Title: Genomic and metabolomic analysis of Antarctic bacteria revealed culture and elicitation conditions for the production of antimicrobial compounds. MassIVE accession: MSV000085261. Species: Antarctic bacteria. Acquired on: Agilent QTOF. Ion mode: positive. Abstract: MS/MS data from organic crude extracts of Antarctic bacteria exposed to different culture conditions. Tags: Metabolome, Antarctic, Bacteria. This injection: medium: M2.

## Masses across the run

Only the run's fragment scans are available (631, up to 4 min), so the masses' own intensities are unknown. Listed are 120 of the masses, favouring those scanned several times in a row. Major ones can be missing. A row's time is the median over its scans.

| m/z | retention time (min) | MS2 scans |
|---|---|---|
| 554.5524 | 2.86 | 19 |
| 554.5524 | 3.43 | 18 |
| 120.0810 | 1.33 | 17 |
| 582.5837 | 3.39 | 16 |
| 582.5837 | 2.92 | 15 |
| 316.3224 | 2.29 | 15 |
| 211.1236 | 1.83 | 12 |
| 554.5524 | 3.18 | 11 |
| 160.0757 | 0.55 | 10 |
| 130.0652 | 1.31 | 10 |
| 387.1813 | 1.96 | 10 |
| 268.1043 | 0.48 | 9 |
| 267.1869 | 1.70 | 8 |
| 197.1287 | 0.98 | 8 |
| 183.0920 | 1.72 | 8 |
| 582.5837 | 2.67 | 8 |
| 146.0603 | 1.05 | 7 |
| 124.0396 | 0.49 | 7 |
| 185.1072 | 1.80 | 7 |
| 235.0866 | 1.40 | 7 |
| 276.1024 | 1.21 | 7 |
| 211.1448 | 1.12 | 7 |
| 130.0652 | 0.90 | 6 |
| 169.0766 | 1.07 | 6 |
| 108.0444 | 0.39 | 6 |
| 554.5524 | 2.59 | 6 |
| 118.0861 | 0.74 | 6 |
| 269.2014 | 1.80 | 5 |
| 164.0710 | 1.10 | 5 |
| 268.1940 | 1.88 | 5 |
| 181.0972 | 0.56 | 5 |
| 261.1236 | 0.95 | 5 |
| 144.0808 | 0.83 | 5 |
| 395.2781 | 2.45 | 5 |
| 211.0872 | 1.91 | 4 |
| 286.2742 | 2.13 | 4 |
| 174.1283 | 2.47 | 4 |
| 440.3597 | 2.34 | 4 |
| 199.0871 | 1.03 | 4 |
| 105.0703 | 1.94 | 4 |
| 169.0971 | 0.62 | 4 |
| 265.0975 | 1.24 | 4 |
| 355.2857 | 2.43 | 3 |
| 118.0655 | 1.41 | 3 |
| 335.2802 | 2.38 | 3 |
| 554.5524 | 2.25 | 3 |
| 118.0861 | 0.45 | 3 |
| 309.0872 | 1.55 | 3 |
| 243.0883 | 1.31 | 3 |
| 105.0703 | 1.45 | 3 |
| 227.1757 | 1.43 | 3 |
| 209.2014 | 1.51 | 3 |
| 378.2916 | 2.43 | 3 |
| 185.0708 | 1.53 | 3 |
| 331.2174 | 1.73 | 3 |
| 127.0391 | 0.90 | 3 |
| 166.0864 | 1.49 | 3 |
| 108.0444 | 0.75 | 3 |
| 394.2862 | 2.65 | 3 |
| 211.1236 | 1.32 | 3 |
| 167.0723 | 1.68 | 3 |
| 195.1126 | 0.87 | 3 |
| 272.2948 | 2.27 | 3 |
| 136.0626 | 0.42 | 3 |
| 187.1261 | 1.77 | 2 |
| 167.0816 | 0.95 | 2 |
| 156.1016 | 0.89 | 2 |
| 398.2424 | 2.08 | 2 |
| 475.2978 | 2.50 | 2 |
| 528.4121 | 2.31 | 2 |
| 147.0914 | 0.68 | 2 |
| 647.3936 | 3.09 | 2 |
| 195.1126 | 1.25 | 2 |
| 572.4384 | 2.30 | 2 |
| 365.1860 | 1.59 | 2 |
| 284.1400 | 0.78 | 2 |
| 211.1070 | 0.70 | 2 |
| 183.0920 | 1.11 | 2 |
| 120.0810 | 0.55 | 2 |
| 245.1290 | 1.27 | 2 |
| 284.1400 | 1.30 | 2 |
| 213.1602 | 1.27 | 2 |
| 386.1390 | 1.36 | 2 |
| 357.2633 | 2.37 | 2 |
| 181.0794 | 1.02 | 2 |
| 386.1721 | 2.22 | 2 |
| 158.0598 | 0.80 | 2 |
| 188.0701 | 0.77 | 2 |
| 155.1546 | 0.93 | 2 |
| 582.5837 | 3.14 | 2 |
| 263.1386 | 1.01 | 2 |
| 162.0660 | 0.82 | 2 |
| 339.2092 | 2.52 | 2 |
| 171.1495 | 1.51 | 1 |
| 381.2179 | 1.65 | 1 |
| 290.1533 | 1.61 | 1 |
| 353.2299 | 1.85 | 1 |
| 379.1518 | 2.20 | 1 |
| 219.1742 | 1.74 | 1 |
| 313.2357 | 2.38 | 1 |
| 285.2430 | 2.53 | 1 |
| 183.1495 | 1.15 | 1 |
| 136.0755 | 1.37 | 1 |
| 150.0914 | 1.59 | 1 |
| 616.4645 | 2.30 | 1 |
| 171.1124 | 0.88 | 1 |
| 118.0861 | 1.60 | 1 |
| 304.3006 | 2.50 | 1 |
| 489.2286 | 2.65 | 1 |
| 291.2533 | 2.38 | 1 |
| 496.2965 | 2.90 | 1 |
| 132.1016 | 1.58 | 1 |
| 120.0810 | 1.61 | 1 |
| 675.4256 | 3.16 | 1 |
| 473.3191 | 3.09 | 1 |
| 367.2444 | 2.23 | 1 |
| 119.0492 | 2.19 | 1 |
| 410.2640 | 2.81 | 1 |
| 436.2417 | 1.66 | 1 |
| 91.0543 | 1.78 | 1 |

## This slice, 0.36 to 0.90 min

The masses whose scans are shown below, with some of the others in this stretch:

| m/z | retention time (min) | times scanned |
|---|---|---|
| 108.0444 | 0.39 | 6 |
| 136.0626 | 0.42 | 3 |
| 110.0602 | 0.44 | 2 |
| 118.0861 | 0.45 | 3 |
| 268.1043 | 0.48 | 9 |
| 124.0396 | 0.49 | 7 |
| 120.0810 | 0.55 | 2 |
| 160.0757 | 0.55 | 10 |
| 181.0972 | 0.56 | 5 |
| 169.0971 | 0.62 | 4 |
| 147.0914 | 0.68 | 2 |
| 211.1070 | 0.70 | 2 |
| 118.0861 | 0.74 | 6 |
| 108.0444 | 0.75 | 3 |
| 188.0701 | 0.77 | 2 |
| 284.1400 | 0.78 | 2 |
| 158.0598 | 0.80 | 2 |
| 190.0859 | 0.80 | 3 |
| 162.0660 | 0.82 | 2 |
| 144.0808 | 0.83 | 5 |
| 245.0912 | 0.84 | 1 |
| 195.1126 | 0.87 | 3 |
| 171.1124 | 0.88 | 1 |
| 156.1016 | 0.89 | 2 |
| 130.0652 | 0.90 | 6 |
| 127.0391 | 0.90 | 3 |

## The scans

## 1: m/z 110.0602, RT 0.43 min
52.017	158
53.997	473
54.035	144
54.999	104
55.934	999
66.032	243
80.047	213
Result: Ion C6H8NO+, likely [M+H]+ of C6H7NO; structure open.

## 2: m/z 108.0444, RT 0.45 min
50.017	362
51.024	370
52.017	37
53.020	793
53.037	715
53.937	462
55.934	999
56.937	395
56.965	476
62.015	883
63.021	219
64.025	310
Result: The ion is C6H6NO+. This scan alone may not settle the call. Some main peaks are unassigned, so the spectrum may be mixed.

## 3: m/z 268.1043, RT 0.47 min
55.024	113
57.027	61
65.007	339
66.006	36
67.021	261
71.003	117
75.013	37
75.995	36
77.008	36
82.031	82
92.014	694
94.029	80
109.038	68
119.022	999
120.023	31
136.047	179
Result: Ion C10H14N5O4+, likely [M+H]+ of C10H13N5O4; structure open. This scan alone may not settle the call.
Peaks:
- 94.029 C5H4NO+

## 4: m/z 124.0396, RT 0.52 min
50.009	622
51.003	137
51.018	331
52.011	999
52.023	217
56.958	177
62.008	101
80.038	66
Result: The ion is C6H6NO2+. This scan alone may not settle the call. Some main peaks are unassigned, so the spectrum may be mixed.

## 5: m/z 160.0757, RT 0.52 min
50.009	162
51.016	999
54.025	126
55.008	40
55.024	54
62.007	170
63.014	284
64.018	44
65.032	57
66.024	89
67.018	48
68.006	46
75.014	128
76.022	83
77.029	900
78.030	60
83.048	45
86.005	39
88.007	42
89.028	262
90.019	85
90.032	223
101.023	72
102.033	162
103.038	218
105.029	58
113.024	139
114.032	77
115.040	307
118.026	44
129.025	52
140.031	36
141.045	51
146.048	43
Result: Ion formula probably C10H10NO+. Some main peaks are unassigned, so the spectrum may be mixed.

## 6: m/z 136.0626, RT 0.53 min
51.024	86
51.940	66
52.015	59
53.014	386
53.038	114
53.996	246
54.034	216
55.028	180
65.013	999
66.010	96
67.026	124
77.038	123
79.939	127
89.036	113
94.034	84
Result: The ion is C5H6N5+. This scan alone may not settle the call.
Peaks:
- 53.014 C2HN2+
- 54.034 C3H4N+
- 55.028 C2H3N2+
- 65.013 C3HN2+

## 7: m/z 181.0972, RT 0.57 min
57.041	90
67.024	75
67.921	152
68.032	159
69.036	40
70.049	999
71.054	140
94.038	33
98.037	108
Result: Ion formula probably C9H13N2O2+. This scan alone may not settle the call. Some main peaks are unassigned, so the spectrum may be mixed.

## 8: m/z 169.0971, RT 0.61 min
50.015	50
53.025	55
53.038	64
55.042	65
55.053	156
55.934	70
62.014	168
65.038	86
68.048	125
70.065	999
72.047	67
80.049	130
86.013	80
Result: Ion C8H13N2O2+, likely [M+H]+ of C8H12N2O2; structure open.
Candidates for C8H12N2O2 [M+H]+, with the chance of each:
- Cyclo(-Ala-Pro), CC1N=C(O)C2CCCN2C1=O: 0.12
- ethyl 2-cyanopyrrolidine-1-carboxylate, CCOC(=O)N1CCCC1C#N: 0.05
- not listed: 0.83
Peaks:
- 53.038 C4H5+
- 55.053 C4H7+
- 65.038 C5H5+
- 68.048 C4H6N+
- 70.065 C4H8N+
- 80.049 C5H6N+

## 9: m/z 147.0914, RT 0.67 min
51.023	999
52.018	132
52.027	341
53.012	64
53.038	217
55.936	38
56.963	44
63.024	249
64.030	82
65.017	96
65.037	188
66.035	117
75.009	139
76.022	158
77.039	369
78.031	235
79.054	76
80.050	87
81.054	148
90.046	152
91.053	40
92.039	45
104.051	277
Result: Tentatively Dimethylbenzimidazole, Cc1cc2nc[nH]c2cc1C (C9H10N2, [M+H]+).
Candidates for C9H10N2 [M+H]+, with the chance of each:
- Dimethylbenzimidazole, Cc1cc2nc[nH]c2cc1C: 0.50
- 1,3-Dimethylpyrrolo[1,2-a]pyrazine, Cc1cn2cccc2c(C)n1: 0.06
- 3,4-Dimethylpyrrolo[1,2-a]pyrazine, Cc1ncc2cccn2c1C: 0.05
- not listed: 0.39
Peaks:
- 51.023 C4H3+
- 52.018 C3H2N+
- 53.012 C2HN2+
- 53.038 C4H5+
- 65.037 C5H5+
- 66.035 C4H4N+
- 77.039 C6H5+
- 79.054 C6H7+
- 80.050 C5H6N+
- 91.053 C7H7+

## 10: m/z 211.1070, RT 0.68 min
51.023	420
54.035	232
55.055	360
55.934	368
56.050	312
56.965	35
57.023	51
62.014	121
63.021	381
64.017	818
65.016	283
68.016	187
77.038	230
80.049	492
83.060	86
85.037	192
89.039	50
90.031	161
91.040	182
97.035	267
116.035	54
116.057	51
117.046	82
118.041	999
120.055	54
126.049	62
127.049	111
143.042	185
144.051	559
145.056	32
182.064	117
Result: Ion formula probably C10H15N2O3+. This scan alone may not settle the call.
Peaks:
- 51.023 C4H3+
- 54.035 C3H4N+
- 55.055 C4H7+
- 56.050 C3H6N+
- 63.021 C5H3+
- 64.017 C4H2N+
- 77.038 C6H5+
- 80.049 C5H6N+
- 83.060 C4H7N2+
- 89.039 C7H5+
- 91.040 C3H7O3+
- 116.035 C4H6NO3+
- 127.049 C5H7N2O2+

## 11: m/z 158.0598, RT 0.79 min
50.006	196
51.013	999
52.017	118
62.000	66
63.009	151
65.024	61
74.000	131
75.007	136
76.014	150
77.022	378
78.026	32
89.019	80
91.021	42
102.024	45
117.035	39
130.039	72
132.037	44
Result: Ion formula probably C10H8NO+. This scan alone may not settle the call. Some main peaks are unassigned, so the spectrum may be mixed.

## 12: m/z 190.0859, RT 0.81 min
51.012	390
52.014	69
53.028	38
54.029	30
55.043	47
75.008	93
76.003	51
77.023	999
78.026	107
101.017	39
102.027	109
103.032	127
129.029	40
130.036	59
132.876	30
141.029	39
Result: The ion is C11H12NO2+. This scan alone may not settle the call. Some main peaks are unassigned, so the spectrum may be mixed.

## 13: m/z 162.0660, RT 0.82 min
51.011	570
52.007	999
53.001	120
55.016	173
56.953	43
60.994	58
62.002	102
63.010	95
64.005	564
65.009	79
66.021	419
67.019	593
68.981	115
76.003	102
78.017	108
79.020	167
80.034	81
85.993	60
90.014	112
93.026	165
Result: Ion formula probably C8H8N3O+. This scan alone may not settle the call.
Peaks:
- 53.001 C3HO+
- 62.002 C4N+
- 67.019 C4H3O+

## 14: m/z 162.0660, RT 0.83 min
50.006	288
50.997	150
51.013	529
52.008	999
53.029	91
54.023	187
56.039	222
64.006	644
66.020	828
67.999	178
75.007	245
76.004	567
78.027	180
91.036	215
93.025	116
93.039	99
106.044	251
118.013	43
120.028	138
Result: Ion formula probably C8H8N3O+. This scan alone may not settle the call. Some main peaks are unassigned, so the spectrum may be mixed.

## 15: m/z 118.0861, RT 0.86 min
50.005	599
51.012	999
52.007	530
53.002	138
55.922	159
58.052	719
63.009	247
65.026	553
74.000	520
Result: Ion formula probably C5H12NO2+. Some main peaks are unassigned, so the spectrum may be mixed.

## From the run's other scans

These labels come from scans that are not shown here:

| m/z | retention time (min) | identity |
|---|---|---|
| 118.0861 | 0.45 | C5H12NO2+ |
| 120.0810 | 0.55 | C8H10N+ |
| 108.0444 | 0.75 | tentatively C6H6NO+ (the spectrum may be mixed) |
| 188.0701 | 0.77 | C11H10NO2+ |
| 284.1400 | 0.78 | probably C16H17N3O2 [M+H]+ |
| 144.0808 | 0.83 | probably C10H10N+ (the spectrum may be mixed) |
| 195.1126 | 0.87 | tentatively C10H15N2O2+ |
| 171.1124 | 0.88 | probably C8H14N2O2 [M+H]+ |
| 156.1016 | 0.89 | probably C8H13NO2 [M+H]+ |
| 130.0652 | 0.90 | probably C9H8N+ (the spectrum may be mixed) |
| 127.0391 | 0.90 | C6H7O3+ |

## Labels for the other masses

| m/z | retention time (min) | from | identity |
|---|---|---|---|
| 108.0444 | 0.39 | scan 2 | probably C6H6NO+ (the spectrum may be mixed) |
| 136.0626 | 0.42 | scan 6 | probably C5H6N5+ |
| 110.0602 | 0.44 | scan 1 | probably C6H7NO [M+H]+ |
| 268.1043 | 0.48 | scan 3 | probably C10H13N5O4 [M+H]+ |
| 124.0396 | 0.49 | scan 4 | probably C6H6NO2+ (the spectrum may be mixed) |
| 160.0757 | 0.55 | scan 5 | tentatively C10H10NO+ (the spectrum may be mixed) |
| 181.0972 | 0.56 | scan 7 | tentatively C9H13N2O2+ (the spectrum may be mixed) |
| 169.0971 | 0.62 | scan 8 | probably C8H12N2O2 [M+H]+ |
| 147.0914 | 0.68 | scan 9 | tentatively Dimethylbenzimidazole, C9H10N2 [M+H]+ |
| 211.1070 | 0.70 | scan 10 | tentatively C10H15N2O3+ |
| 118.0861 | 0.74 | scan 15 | tentatively C5H12NO2+ (the spectrum may be mixed) |
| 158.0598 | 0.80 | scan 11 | tentatively C10H8NO+ (the spectrum may be mixed) |
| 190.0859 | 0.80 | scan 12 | probably C11H12NO2+ (the spectrum may be mixed) |
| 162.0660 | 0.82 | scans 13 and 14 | tentatively C8H8N3O+ |
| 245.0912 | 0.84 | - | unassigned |